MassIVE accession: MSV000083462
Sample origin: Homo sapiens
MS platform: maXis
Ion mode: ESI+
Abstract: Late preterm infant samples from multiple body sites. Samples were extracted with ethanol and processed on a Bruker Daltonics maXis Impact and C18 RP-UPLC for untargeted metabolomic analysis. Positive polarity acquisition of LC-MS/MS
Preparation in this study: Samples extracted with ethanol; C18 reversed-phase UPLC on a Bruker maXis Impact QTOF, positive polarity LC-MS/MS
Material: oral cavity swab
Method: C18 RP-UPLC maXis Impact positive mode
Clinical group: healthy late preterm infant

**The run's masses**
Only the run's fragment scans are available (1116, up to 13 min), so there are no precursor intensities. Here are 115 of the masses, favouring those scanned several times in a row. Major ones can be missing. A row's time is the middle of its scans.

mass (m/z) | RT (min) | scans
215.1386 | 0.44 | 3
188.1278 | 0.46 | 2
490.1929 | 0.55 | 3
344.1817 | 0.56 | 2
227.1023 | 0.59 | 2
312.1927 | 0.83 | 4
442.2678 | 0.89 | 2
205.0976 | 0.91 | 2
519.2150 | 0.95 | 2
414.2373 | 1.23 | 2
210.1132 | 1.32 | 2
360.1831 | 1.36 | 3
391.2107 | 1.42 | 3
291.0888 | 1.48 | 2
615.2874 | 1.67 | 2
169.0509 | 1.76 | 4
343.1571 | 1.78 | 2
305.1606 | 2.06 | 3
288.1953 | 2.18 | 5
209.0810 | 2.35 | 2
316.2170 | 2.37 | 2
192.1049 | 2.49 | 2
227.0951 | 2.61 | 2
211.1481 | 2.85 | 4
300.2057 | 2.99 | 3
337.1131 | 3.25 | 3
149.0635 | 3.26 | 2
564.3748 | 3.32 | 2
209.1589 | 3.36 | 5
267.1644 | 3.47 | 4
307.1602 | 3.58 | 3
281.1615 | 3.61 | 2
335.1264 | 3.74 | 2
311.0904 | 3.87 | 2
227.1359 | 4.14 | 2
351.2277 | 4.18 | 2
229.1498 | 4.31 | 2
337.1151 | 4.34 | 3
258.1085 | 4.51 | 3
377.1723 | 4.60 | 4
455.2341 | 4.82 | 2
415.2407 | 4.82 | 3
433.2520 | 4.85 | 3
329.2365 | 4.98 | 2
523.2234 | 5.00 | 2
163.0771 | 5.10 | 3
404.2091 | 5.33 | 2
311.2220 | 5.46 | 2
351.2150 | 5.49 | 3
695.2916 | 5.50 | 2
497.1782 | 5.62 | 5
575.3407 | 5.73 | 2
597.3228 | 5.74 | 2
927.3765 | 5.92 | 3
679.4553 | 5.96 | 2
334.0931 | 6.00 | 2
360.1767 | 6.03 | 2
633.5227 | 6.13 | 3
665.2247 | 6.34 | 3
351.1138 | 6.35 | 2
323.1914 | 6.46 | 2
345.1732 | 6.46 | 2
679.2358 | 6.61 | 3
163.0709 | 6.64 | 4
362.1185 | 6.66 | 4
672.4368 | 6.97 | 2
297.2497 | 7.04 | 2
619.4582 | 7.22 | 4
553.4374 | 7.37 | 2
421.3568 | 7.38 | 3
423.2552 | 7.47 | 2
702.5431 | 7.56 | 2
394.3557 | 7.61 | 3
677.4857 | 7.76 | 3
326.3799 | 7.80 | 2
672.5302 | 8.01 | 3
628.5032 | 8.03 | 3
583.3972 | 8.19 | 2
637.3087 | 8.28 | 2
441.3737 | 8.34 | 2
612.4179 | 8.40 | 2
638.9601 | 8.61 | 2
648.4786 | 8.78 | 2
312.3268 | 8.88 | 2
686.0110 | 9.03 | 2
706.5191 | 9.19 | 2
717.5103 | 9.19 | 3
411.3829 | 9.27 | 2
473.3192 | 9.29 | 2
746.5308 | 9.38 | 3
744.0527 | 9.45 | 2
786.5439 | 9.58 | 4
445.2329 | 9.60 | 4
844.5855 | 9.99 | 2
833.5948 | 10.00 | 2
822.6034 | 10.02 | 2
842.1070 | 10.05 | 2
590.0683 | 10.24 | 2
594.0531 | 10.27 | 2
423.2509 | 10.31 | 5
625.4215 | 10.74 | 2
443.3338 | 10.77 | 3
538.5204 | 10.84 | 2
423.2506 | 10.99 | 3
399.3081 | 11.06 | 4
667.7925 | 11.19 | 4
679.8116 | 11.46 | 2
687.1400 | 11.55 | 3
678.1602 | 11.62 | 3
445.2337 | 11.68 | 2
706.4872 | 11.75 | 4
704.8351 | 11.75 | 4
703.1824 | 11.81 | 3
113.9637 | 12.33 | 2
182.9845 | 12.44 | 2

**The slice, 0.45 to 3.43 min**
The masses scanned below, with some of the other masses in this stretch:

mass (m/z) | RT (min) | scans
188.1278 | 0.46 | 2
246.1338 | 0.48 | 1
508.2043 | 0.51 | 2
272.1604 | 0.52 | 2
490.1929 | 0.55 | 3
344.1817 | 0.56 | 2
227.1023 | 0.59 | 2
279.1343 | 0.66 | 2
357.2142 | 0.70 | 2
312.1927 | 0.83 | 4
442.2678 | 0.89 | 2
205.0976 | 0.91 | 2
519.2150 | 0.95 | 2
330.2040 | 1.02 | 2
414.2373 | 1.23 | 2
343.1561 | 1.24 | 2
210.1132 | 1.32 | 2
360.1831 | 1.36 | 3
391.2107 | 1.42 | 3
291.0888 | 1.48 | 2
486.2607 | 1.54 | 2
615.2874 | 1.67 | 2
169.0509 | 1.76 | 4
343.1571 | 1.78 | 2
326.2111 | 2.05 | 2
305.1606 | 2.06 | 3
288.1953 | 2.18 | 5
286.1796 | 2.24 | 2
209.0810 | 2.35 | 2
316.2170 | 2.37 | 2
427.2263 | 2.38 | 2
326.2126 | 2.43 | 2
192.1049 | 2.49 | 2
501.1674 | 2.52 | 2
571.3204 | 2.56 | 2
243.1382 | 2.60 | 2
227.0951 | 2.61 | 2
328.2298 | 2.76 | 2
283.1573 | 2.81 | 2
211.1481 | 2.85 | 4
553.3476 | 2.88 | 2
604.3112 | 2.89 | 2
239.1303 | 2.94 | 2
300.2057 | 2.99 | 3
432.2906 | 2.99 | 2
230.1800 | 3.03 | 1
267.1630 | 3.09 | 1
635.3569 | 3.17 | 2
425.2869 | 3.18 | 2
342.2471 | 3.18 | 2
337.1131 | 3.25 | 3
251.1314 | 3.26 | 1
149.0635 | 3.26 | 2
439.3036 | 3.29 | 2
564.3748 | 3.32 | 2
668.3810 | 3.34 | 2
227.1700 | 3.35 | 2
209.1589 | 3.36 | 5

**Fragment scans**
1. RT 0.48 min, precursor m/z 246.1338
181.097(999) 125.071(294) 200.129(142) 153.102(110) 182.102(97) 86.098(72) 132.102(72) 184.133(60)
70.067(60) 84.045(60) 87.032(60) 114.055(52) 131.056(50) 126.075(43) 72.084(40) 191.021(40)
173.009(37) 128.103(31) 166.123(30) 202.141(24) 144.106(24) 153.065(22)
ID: Precursor loses CH2O2 to 200.129. Composition C11H20NO5+; not identified further. This scan alone may not settle the call. Some main peaks are unassigned, so the spectrum may be mixed.

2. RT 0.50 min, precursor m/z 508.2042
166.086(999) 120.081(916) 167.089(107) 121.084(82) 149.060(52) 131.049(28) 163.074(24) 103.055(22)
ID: Tentative composition C21H34NO13+. This ion alone may not settle the call. Confidence 0.84.

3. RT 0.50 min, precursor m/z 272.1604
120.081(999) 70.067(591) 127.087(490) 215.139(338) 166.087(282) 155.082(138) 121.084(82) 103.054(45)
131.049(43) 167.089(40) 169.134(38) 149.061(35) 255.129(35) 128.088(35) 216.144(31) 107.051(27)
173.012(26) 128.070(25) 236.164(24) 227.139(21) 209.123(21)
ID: Fragments: 215.139 C10H19N2O3+, 166.087 C9H12NO2+, 155.082 C7H11N2O2+, 127.087 C6H11N2O+, 120.081 C8H10N+, 70.067 C4H8N+. [M+H]+ of C12H21N3O4; a weak lead is Gly-Pro-Val, CC(C)C(NC(=O)C1CCCN1C(=O)CN)C(=O)O or something close to it. Confidence 0.50.

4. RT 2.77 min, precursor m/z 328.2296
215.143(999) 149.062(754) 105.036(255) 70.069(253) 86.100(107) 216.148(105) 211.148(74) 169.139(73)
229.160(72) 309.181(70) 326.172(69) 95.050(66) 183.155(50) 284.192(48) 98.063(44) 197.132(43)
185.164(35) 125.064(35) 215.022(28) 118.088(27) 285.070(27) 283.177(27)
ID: Tentative composition C14H34NO7+. This spectrum alone may not be enough to confirm it. Some main peaks are unassigned, so the spectrum may be mixed.

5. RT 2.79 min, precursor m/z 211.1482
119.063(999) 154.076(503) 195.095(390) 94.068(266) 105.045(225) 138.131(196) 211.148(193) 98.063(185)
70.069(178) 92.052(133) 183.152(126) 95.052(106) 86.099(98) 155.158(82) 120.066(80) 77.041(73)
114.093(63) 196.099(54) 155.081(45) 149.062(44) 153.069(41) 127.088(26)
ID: Precursor loses CO to 183.152. By mass alone: 114.093 C6H12NO+. No confident formula. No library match.

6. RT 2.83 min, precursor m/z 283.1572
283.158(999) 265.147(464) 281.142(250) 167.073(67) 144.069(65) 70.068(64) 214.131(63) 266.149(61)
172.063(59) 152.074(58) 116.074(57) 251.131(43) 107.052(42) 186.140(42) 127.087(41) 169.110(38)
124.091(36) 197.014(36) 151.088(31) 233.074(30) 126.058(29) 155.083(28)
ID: Precursor loses H2O to 265.147. Tentative composition C15H23O5+. This scan alone may not settle the call.

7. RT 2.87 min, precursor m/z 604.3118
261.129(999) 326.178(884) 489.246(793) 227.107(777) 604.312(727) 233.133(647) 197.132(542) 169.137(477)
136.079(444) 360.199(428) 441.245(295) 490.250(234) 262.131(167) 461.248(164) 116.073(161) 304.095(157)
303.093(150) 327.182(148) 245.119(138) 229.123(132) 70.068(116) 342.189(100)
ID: Tentative composition C25H46N7O8S+. This ion alone may not settle the call. Confidence 0.51.

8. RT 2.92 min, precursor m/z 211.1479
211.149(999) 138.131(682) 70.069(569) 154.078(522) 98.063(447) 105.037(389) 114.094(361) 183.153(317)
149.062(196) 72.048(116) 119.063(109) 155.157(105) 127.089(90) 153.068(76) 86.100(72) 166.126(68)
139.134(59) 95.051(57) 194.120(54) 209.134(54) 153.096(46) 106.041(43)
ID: Precursor loses CO to 183.153, CH3NO to 166.126. No confident formula. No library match.

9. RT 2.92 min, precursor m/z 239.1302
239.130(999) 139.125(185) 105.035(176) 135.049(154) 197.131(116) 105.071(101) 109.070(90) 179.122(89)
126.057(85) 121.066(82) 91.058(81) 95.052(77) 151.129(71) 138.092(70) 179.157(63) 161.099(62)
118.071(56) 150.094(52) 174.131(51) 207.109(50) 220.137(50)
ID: Tentative composition C13H19O4+. This scan alone may not settle the call.

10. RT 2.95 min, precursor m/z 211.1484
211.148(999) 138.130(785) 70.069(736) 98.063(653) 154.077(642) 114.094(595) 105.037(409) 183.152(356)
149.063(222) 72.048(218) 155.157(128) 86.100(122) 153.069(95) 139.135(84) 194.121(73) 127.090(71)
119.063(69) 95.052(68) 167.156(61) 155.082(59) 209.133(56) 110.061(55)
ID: Precursor loses CO to 183.152. By mass alone: 167.156 C10H19N2+. No confident formula. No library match.

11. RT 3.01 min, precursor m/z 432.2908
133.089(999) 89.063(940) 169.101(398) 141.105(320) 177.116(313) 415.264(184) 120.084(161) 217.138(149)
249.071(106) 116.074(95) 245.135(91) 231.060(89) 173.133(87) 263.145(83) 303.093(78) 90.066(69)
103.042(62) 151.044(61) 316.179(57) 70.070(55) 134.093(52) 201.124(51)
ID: Precursor loses NH3 to 415.264. Tentative composition C24H38N3O4+. This scan alone may not settle the call. Confidence 0.72.

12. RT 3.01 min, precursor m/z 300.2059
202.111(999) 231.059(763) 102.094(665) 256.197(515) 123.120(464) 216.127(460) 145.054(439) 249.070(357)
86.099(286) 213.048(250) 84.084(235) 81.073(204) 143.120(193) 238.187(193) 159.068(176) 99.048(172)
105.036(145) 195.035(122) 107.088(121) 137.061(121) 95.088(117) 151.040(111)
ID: No confident formula. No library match.

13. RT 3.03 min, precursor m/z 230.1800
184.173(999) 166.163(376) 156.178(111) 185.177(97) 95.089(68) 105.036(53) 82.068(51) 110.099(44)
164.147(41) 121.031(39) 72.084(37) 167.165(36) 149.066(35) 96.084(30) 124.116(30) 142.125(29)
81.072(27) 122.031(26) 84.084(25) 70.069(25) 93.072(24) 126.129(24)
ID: Precursor loses CH2O2 to 184.173, CH2O2 + H2O to 166.163. No confident formula. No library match.

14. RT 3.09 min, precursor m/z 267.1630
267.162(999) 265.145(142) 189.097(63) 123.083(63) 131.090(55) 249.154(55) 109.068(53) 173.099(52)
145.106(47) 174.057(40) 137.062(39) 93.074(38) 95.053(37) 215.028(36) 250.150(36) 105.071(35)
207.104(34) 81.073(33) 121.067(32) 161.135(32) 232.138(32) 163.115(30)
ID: Precursor loses H2O to 249.154. Tentative composition C15H23O4+. This scan alone may not settle the call.

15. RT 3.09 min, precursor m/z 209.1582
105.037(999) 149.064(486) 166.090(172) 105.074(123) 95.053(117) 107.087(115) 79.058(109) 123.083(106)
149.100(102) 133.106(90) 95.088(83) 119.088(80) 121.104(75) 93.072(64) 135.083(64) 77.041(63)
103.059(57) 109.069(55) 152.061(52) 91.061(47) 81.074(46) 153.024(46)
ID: No confident formula. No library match.

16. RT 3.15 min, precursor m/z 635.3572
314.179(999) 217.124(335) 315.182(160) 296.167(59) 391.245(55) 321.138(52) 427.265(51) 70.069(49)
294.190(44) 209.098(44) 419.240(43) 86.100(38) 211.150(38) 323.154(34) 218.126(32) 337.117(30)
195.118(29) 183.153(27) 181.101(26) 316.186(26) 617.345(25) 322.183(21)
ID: Ranked ion formulas (unconfirmed): C33H51N2O10+ 0.13. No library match.

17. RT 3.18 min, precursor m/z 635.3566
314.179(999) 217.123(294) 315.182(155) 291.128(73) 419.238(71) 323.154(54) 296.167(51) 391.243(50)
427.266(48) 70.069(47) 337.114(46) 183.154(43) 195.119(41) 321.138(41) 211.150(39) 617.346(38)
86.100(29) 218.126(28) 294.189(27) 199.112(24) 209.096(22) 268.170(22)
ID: Ranked ion formulas (unconfirmed): C33H51N2O10+ 0.19. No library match.

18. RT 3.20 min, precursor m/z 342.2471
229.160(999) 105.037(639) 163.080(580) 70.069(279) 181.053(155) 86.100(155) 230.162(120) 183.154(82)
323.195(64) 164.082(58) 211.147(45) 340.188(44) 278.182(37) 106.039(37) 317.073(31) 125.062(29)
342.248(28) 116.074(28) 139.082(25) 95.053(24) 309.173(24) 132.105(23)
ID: Ranked ion formulas (unconfirmed): C19H36NO2S+ 0.30. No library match.

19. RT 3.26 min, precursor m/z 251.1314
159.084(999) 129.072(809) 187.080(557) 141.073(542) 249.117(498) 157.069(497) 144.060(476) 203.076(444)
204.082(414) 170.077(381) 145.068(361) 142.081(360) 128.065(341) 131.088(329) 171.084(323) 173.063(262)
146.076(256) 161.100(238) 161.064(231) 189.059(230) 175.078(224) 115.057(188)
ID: Ranked ion formulas (unconfirmed): C11H23O4S+ 0.73. If right, neutral C11H22O4S, [M+H]+. If C11H23O4S+: fragment formulas: 203.076 C9H15O3S+, 187.080 C9H15O2S+, 159.084 C8H15OS+, 157.069 C8H13OS+, 145.068 C7H13OS+, 141.073 C8H13S+. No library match.

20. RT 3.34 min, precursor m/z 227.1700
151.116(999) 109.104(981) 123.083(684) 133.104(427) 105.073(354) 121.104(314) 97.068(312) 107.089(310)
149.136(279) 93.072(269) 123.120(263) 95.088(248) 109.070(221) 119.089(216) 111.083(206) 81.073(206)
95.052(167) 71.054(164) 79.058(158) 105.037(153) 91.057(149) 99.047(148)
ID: No confident formula. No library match.

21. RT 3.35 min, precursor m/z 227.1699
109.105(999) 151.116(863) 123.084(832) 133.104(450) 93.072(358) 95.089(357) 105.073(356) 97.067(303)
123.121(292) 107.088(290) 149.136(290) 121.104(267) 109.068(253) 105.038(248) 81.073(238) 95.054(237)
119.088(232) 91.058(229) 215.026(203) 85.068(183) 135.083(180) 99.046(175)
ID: No confident formula. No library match.

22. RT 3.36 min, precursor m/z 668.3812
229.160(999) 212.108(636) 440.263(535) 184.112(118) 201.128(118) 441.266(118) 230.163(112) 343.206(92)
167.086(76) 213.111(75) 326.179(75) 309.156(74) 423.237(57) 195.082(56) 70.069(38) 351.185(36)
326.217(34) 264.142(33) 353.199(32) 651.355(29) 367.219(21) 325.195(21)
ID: Ranked ion formulas (unconfirmed): C38H54NO9+ 0.31. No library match.

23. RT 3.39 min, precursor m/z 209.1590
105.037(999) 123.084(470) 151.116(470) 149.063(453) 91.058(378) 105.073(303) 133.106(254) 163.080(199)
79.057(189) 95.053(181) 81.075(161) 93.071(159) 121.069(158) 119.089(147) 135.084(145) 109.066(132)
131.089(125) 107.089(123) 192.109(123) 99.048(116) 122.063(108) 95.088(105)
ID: No confident formula. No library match.

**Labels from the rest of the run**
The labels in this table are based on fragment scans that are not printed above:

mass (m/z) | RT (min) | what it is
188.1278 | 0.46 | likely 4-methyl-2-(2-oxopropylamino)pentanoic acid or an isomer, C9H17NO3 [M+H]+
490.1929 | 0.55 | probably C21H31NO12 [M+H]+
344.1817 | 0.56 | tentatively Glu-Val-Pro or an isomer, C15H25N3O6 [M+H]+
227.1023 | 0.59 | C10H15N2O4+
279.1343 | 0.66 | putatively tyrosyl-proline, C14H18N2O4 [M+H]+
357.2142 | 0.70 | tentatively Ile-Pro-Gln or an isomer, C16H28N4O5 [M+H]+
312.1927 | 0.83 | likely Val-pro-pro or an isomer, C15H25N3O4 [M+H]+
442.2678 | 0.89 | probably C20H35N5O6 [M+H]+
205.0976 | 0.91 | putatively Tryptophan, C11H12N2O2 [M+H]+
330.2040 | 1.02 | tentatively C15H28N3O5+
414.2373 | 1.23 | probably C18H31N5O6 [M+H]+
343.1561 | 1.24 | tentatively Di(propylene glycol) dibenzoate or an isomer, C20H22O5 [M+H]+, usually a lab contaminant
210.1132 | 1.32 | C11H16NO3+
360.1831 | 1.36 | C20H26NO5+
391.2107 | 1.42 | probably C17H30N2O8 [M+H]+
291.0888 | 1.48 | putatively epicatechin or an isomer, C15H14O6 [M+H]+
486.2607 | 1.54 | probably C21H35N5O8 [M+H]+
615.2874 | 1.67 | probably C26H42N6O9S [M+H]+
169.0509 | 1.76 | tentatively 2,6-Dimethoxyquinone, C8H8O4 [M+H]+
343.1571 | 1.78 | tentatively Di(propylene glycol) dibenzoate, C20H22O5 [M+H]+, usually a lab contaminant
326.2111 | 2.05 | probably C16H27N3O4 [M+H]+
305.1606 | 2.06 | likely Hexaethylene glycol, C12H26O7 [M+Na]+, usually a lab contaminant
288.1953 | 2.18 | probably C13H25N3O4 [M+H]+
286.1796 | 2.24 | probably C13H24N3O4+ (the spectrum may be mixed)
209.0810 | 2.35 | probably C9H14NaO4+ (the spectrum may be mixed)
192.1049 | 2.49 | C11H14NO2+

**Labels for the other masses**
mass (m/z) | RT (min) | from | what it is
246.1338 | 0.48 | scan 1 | probably C11H20NO5+ (the spectrum may be mixed)
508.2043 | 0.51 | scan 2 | tentatively C21H34NO13+
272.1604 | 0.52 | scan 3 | tentatively Gly-Pro-Val or an isomer, C12H21N3O4 [M+H]+
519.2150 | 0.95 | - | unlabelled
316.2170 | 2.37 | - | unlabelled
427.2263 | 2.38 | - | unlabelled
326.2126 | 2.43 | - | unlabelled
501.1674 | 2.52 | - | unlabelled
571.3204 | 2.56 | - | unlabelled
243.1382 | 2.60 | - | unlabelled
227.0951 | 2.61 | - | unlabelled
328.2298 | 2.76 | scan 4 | tentatively C14H34NO7+ (the spectrum may be mixed)
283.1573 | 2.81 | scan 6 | tentatively C15H23O5+
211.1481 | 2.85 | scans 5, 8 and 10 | unlabelled
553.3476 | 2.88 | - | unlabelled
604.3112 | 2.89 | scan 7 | tentatively C25H46N7O8S+
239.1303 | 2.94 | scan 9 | tentatively C13H19O4+
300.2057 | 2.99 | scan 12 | unlabelled
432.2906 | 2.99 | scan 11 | tentatively C24H38N3O4+
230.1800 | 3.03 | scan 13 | unlabelled
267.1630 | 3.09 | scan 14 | tentatively C15H23O4+
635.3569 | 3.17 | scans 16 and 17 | unlabelled
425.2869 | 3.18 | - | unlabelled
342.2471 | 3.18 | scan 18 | unlabelled
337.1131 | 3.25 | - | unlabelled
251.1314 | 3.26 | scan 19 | unlabelled
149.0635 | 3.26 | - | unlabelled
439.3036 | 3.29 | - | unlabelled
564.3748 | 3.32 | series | likely an ethoxylated polymer, in a series with steps of C2H4O
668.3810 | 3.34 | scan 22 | unlabelled
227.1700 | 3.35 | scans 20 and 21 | unlabelled
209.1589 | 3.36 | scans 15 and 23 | unlabelled